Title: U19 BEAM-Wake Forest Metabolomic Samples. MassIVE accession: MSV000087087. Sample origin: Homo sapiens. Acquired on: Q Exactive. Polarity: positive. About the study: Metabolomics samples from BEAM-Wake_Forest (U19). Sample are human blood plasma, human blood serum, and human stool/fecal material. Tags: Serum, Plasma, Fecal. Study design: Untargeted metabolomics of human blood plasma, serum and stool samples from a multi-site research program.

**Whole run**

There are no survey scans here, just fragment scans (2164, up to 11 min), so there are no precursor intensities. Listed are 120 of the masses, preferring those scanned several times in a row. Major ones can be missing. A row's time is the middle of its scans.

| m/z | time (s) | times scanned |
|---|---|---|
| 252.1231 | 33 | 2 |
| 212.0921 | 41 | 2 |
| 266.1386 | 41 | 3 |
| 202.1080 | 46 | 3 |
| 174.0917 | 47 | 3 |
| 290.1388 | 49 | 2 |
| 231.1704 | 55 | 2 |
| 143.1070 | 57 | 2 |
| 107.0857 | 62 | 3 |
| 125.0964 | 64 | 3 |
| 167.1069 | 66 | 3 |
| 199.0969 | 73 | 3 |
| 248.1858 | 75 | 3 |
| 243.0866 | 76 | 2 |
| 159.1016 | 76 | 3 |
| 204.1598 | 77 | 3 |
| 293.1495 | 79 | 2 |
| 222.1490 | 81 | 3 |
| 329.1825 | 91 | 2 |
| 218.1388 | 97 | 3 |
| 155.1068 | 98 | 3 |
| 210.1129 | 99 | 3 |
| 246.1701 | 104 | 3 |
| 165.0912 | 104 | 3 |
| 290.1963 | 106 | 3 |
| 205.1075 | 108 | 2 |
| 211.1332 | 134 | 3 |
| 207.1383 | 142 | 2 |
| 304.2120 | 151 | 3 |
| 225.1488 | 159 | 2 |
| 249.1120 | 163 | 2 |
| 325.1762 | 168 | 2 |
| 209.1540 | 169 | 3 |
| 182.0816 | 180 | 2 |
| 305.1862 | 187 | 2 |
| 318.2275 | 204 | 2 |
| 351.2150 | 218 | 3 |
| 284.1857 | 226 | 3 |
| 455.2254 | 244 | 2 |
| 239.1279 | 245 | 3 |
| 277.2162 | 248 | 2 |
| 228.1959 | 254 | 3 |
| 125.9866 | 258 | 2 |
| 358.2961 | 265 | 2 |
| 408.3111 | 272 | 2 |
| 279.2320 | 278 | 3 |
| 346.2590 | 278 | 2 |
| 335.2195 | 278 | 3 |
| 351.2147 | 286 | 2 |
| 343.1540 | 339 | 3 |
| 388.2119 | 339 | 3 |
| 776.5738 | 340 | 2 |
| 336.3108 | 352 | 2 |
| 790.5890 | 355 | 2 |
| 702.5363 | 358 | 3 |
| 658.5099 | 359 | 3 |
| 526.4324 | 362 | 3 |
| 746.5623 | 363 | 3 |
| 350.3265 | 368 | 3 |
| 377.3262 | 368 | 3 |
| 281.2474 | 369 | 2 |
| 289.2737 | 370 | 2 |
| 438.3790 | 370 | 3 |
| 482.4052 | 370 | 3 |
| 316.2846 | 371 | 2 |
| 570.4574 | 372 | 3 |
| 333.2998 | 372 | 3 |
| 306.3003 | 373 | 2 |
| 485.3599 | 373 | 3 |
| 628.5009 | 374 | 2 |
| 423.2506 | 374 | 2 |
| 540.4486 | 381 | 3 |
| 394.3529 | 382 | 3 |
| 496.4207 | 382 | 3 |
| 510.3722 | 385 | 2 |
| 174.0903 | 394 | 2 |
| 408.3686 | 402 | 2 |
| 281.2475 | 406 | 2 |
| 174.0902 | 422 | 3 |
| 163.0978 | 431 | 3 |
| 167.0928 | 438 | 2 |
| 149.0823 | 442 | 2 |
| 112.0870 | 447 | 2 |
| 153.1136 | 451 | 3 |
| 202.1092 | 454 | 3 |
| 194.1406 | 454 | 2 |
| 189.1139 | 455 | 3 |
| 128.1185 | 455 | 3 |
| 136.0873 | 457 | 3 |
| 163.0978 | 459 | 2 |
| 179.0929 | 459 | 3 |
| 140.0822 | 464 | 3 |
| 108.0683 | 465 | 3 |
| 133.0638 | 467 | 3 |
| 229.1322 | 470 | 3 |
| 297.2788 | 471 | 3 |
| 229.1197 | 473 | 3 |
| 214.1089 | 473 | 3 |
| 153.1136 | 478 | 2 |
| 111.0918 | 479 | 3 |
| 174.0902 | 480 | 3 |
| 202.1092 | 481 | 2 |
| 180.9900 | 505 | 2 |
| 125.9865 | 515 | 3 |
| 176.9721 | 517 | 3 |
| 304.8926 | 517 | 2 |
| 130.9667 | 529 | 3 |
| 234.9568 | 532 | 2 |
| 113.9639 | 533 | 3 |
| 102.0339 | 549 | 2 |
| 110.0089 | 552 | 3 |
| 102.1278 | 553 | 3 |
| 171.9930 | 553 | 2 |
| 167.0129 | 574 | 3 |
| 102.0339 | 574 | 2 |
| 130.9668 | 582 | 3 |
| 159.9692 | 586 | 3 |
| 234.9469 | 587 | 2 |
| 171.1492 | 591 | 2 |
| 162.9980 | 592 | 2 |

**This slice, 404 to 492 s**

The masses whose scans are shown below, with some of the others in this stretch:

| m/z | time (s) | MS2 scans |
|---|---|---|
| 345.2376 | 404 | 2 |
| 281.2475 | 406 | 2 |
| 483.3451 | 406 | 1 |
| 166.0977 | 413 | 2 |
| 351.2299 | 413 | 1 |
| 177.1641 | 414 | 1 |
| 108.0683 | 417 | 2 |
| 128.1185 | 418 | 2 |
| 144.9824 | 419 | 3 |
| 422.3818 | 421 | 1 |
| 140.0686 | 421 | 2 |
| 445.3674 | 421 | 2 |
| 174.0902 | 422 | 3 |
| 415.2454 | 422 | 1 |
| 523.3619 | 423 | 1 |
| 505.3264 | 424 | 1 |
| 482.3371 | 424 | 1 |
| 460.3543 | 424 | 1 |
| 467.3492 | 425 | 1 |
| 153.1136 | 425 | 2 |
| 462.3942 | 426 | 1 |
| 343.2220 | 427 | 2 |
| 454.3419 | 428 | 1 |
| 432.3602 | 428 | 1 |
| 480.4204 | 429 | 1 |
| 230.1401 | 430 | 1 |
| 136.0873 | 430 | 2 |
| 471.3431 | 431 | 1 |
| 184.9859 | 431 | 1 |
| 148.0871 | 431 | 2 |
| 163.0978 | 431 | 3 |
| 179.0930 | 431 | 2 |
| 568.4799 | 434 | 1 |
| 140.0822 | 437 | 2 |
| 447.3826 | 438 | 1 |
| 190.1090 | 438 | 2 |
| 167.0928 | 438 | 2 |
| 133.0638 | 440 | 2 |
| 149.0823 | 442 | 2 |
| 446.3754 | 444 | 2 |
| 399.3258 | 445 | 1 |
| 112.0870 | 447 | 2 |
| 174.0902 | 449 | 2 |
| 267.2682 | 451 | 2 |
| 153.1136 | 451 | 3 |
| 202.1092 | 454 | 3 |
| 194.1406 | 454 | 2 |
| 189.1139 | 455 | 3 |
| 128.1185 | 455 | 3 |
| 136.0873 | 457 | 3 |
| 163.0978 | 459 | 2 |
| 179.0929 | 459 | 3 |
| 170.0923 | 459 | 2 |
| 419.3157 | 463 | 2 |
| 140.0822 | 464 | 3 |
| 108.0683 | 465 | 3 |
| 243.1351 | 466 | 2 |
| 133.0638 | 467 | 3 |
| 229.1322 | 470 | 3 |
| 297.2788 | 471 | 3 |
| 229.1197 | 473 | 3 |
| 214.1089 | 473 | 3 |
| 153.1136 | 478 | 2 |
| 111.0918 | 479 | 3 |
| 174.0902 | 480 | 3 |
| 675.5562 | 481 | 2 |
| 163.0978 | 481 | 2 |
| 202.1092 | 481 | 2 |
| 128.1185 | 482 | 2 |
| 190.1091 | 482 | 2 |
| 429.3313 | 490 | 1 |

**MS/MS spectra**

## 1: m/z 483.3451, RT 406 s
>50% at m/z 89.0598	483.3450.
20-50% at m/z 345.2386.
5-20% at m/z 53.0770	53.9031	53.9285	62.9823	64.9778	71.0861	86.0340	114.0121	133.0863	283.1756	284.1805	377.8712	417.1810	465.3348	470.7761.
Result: Best ion formula, uncertain: C29H48NaO4+. This ion alone may not settle the call.

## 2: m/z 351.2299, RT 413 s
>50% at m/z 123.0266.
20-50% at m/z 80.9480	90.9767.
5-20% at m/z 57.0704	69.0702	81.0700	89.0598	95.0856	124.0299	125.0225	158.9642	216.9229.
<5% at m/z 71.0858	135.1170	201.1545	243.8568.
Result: Best ion formula, uncertain: C19H36KO3+. This ion alone may not settle the call. Much of the strong signal is not assigned to this ion.

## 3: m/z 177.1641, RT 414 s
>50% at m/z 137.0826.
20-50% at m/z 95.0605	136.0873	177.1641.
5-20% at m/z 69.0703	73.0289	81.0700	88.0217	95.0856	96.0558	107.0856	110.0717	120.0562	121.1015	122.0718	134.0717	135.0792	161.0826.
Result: Best ion formula, uncertain: C13H21+. Much of the strong signal is not assigned to this ion.

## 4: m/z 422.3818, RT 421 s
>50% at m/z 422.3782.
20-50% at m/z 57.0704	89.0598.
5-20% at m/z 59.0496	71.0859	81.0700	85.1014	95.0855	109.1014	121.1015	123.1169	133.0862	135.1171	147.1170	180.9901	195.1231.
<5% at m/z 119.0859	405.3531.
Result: Small ions: 147.1170 C11H15+, 135.1171 C10H15+, 133.0862 C6H13O3+, 123.1169 C9H15+, 121.1015 C9H13+, 119.0859 C9H11+, 109.1014 C8H13+, 95.0855 C7H11+, 89.0598 C4H9O2+, 85.1014 C6H13+, 81.0700 C6H9+, 71.0859 C5H11+, 59.0496 C3H7O+, 57.0704 C4H9+. Possible markers: 133.0862 (polyethylene glycol unit), 89.0598 (polyethylene glycol unit).

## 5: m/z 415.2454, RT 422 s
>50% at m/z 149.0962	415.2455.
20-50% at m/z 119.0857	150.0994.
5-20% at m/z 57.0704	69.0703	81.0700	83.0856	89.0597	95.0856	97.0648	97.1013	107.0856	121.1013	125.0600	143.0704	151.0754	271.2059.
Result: Best ion formula, uncertain: C23H36NaO5+. This ion alone may not settle the call. (p = 0.67).
Assigned peaks:
- m/z 415.2455 C23H36NaO5+ precursor
- m/z 271.2059 C19H27O+
- m/z 151.0754 C9H11O2+
- m/z 149.0962 C10H13O+
- m/z 143.0704 C7H11O3+
- m/z 125.0600 C7H9O2+
- m/z 121.1013 C9H13+
- m/z 119.0857 C9H11+
- m/z 107.0856 C8H11+
- m/z 97.1013 C7H13+
- m/z 97.0648 C6H9O+
- m/z 95.0856 C7H11+
- m/z 83.0856 C6H11+
- m/z 81.0700 C6H9+
- m/z 69.0703 C5H9+
- m/z 57.0704 C4H9+

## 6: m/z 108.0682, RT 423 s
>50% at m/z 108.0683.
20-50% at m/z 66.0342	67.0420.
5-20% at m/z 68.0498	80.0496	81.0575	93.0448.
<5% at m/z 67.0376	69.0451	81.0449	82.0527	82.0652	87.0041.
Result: Neutral losses: HCN to 81.0575. Small ions: 93.0448 C5H5N2+, 80.0496 C5H6N+, 68.0498 C4H6N+, 66.0342 C4H4N+.

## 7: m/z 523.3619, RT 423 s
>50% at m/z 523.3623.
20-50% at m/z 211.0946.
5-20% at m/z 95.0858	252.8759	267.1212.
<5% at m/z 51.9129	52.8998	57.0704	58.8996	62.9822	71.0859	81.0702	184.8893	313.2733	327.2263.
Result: Best ion formula, uncertain: C28H52NaO7+.
Assigned peaks:
- m/z 523.3623 C28H52NaO7+ precursor
- m/z 313.2733 C19H37O3+
- m/z 267.1212 C12H20NaO5+
- m/z 211.0946 C9H16NaO4+
- m/z 95.0858 C7H11+
- m/z 81.0702 C6H9+
- m/z 71.0859 C5H11+
- m/z 57.0704 C4H9+

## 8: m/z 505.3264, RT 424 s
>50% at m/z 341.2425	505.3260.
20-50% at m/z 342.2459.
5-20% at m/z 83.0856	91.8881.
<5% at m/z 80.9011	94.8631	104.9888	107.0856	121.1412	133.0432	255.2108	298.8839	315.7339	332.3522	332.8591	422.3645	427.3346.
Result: Small ions: 107.0856 C8H11+, 83.0856 C6H11+.

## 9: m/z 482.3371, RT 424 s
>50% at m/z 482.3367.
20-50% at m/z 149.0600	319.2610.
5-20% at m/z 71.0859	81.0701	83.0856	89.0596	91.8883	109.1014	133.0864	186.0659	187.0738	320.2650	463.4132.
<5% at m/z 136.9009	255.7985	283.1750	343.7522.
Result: Small ions: 133.0864 C6H13O3+, 109.1014 C8H13+, 89.0596 C4H9O2+, 83.0856 C6H11+, 81.0701 C6H9+, 71.0859 C5H11+. Possible markers: 133.0864 (polyethylene glycol unit), 89.0596 (polyethylene glycol unit).

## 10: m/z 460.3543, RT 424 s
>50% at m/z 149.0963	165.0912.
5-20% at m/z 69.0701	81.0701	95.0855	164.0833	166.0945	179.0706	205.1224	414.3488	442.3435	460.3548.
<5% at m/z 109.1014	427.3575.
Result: Neutral losses: CH2O2 to 414.3488. Candidate ion formulas, none certain: C27H46N3O3+, score 0.71; C25H51NO4P+, score 0.26. Top candidate: [M+H]+ of C27H45N3O3. Under C27H46N3O3+: peaks explained: 442.3435 C27H44N3O2+, 414.3488 C26H44N3O+, 205.1224 C13H17O2+, 179.0706 C10H11O3+, 165.0912 C10H13O2+, 149.0963 C10H13O+, 109.1014 C8H13+, 95.0855 C7H11+, 81.0701 C6H9+, 69.0701 C5H9+.

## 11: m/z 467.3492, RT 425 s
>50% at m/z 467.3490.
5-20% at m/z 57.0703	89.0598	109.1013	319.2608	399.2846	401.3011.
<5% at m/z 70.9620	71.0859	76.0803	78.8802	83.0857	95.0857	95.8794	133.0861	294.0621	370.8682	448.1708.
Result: Ion C29H48NaO3+, likely [M+Na]+ of C29H48O3; structure open. (p = 0.76). Class: Prenol lipids. This ion alone may not settle the call.
Assigned peaks:
- m/z 467.3490 C29H48NaO3+ precursor
- m/z 319.2608 C19H36NaO2+
- m/z 109.1013 C8H13+
- m/z 95.0857 C7H11+
- m/z 83.0857 C6H11+
- m/z 71.0859 C5H11+
- m/z 57.0703 C4H9+

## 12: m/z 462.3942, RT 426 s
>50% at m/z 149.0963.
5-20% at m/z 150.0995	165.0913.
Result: Elutes with scan 11, and the two masses fit one molecule, C29H48O3, as [M+Na]+ there and [M+NH4]+ here. So this ion is probably C29H52NO3+.
Assigned peaks:
- m/z 165.0913 C10H13O2+
- m/z 149.0963 C10H13O+

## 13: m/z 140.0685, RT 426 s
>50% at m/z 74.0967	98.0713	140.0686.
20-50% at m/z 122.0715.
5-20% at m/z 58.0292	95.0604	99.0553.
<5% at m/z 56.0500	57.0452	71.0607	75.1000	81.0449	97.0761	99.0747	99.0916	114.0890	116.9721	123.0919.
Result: Small ions: 99.0553 C4H7N2O+, 98.0713 C4H8N3+, 95.0604 C5H7N2+, 71.0607 C3H7N2+, 58.0292 C2H4NO+, 56.0500 C3H6N+.

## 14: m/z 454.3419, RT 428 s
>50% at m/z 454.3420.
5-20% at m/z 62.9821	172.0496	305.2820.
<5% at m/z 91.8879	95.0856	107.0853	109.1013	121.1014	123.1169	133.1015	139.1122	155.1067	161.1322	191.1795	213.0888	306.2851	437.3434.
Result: Small ions: 161.1322 C12H17+, 155.1067 C9H15O2+, 139.1122 C9H15O+, 133.1015 C10H13+, 123.1169 C9H15+, 121.1014 C9H13+, 109.1013 C8H13+, 107.0853 C8H11+, 95.0856 C7H11+.

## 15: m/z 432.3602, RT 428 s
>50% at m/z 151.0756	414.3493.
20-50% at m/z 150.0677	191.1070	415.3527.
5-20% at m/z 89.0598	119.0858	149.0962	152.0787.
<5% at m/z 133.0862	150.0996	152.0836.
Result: Neutral losses: H2O to 414.3493. Small ions: 149.0962 C10H13O+, 119.0858 C9H11+, 89.0598 C4H9O2+.

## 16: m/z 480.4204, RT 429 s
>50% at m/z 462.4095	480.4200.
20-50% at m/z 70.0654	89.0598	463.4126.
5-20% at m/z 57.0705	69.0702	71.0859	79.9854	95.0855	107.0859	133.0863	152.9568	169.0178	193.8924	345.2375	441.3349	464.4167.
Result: Best ion formula, uncertain: C33H54NO+. (p = 0.57).
Assigned peaks:
- m/z 480.4200 C33H54NO+ precursor
- m/z 462.4095 C33H52N+ (loss of H2O)
- m/z 107.0859 C8H11+
- m/z 95.0855 C7H11+
- m/z 71.0859 C5H11+
- m/z 70.0654 C4H8N+
- m/z 69.0702 C5H9+
- m/z 57.0705 C4H9+

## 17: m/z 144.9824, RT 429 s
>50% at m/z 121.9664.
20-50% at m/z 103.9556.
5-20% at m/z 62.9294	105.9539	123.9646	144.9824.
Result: Likely inorganic or metal-containing ion. (p = 0.80)

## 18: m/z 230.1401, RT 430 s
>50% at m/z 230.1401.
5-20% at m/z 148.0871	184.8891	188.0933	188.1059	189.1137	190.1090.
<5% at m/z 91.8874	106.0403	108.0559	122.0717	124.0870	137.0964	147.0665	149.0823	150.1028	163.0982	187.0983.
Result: Best ion formula, uncertain: C12H16N5+. This scan alone may not settle the call. (p = 0.85).
Assigned peaks:
- m/z 230.1401 C12H16N5+ precursor
- m/z 190.1090 C9H12N5+ (loss of C3H4)
- m/z 189.1137 C10H13N4+ (loss of C2H3N)
- m/z 188.1059 C10H12N4+•
- m/z 188.0933 C9H10N5+ (loss of C3H6)
- m/z 187.0983 C10H11N4+ (loss of C2H5N)
- m/z 163.0982 C8H11N4+ (loss of C4H5N)
- m/z 150.1028 C8H12N3+ (loss of C4H4N2)
- m/z 149.0823 C7H9N4+ (loss of C5H7N)
- m/z 148.0871 C8H10N3+ (loss of C4H6N2)
- m/z 147.0665 C7H7N4+ (loss of C5H9N)
- m/z 124.0870 C6H10N3+
- m/z 122.0717 C6H8N3+
- m/z 108.0559 C5H6N3+
- m/z 106.0403 C5H4N3+

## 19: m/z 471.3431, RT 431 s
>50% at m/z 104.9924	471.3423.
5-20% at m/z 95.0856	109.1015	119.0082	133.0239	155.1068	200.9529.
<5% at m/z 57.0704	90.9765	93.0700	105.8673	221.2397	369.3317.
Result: Small ions: 155.1068 C9H15O2+, 109.1015 C8H13+, 95.0856 C7H11+.

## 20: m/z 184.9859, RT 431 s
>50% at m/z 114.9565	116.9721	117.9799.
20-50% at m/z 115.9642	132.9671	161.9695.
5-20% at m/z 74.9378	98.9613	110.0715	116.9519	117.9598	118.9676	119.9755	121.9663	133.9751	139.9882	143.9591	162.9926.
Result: Likely inorganic or metal-containing ion. This scan alone may not settle the call. (p = 0.78)

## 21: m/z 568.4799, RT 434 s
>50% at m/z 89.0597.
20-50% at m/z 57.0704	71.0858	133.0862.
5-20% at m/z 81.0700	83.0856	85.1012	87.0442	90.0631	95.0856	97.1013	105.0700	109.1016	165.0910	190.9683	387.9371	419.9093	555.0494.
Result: [M+NH4]+ of C30H62O8; a weak lead is CCCCCCCCCCCCCCCCOCCOCCOCCOCCOCCOCCOCCO or something close to it. (p = 0.62). Class: Organooxygen compounds.
Assigned peaks:
- m/z 165.0910 C10H13O2+
- m/z 109.1016 C8H13+
- m/z 105.0700 C8H9+
- m/z 97.1013 C7H13+
- m/z 95.0856 C7H11+
- m/z 87.0442 C4H7O2+
- m/z 85.1012 C6H13+
- m/z 83.0856 C6H11+
- m/z 81.0700 C6H9+
- m/z 71.0858 C5H11+
- m/z 57.0704 C4H9+

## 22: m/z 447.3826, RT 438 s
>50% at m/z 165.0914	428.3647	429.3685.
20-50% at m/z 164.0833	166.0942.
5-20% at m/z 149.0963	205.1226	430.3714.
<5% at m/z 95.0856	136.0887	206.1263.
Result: Best ion formula, uncertain: C29H51O3+. This ion alone may not settle the call. (p = 0.66).
Assigned peaks:
- m/z 428.3647 C29H48O2+•
- m/z 205.1226 C13H17O2+
- m/z 165.0914 C10H13O2+
- m/z 164.0833 C10H12O2+•
- m/z 149.0963 C10H13O+
- m/z 95.0856 C7H11+

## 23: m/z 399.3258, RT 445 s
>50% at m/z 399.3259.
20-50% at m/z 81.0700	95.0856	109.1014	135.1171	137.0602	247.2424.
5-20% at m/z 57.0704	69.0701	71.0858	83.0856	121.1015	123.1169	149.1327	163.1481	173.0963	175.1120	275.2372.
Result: Composition C27H43O2+; not identified further. (p = 1.00). Class: Steroids and steroid derivatives.
Assigned peaks:
- m/z 399.3259 C27H43O2+ precursor
- m/z 275.2372 C19H31O+
- m/z 247.2424 C18H31+
- m/z 175.1120 C12H15O+
- m/z 173.0963 C12H13O+
- m/z 163.1481 C12H19+
- m/z 149.1327 C11H17+
- m/z 137.0602 C8H9O2+
- m/z 135.1171 C10H15+
- m/z 123.1169 C9H15+
- m/z 121.1015 C9H13+
- m/z 109.1014 C8H13+
- m/z 95.0856 C7H11+
- m/z 83.0856 C6H11+
- m/z 81.0700 C6H9+
- m/z 71.0858 C5H11+
- m/z 69.0701 C5H9+
- m/z 57.0704 C4H9+

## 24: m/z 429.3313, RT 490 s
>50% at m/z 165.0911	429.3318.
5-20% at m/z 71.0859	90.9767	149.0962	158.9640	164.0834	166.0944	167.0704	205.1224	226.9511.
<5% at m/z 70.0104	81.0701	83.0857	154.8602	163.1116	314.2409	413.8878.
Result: Small ions: 163.1116 C11H15O+, 149.0962 C10H13O+, 83.0857 C6H11+, 81.0701 C6H9+, 71.0859 C5H11+.

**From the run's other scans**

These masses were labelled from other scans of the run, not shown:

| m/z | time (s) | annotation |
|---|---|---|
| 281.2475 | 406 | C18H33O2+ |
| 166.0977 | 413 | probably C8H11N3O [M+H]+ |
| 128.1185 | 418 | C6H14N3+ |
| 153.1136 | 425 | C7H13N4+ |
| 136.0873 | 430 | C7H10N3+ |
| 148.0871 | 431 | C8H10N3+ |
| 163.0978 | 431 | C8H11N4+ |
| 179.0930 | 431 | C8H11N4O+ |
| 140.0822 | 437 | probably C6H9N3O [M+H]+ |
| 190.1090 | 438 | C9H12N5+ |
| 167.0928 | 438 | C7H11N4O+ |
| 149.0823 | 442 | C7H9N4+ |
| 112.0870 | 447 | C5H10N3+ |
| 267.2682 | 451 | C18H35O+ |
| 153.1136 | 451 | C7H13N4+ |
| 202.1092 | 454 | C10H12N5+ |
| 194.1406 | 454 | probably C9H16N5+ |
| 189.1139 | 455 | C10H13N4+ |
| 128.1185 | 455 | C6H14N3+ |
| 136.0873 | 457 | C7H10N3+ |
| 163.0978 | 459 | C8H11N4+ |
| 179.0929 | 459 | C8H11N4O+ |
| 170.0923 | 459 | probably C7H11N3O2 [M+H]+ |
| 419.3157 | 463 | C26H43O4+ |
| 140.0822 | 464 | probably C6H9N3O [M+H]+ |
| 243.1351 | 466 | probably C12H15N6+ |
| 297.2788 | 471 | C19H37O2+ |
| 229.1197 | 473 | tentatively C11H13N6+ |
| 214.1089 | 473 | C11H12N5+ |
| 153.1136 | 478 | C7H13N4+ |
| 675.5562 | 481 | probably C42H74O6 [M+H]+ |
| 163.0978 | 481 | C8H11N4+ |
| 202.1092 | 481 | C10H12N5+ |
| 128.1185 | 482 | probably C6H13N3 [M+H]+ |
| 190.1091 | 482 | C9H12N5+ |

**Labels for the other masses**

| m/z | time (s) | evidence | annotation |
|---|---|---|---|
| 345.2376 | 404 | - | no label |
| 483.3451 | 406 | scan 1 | tentatively C29H48NaO4+ |
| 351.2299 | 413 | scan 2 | tentatively C19H36KO3+ (the spectrum may be mixed) |
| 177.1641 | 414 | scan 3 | tentatively C13H21+ (the spectrum may be mixed) |
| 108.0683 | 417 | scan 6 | no label |
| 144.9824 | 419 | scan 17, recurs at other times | probably an inorganic or metal-containing ion (perhaps background, or a peak's tail) |
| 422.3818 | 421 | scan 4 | no label |
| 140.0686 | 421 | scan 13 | no label |
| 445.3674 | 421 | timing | probably [M+H]+ of the molecule that gives 462.3942 (C29H48O3) |
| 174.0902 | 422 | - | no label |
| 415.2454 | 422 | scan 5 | tentatively C23H36NaO5+ |
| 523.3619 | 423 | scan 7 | tentatively C28H52NaO7+ |
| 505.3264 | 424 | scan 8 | no label |
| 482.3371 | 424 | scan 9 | no label |
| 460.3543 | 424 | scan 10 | no label |
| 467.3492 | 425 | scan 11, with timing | probably [M+Na]+ of the molecule that gives 462.3942 (C29H48O3) |
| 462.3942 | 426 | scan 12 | probably C29H48O3 [M+NH4]+ |
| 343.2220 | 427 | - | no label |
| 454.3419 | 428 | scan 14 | no label |
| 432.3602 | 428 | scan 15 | no label |
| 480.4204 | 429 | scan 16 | tentatively C33H54NO+ |
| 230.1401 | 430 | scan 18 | tentatively C12H16N5+ |
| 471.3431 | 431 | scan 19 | no label |
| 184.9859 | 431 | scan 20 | probably an inorganic or metal-containing ion |
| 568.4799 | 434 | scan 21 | tentatively CCCCCCCCCCCCCCCCOCCOCCOCCOCCOCCOCCOCCO or an isomer, C30H62O8 [M+NH4]+, usually a lab contaminant |
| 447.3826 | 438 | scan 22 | tentatively C29H51O3+ |
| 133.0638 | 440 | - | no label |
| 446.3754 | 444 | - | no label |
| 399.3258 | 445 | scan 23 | C27H43O2+ |
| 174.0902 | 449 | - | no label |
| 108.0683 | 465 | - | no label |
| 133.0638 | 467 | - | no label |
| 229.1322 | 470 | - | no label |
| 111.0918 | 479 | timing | probably [M+H-NH3]+ of the molecule that gives 128.1185 (C6H13N3) |
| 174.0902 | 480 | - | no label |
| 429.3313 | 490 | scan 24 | no label |

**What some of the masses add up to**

- At 426 s, 3 masses probably come from one molecule, C29H48O3: 462.3942 [M+NH4]+, 445.3674 [M+H]+ and 467.3492 [M+Na]+.
- At 482 s, 2 masses probably come from one molecule, C6H13N3: 128.1185 [M+H]+ and 111.0918 [M+H-NH3]+.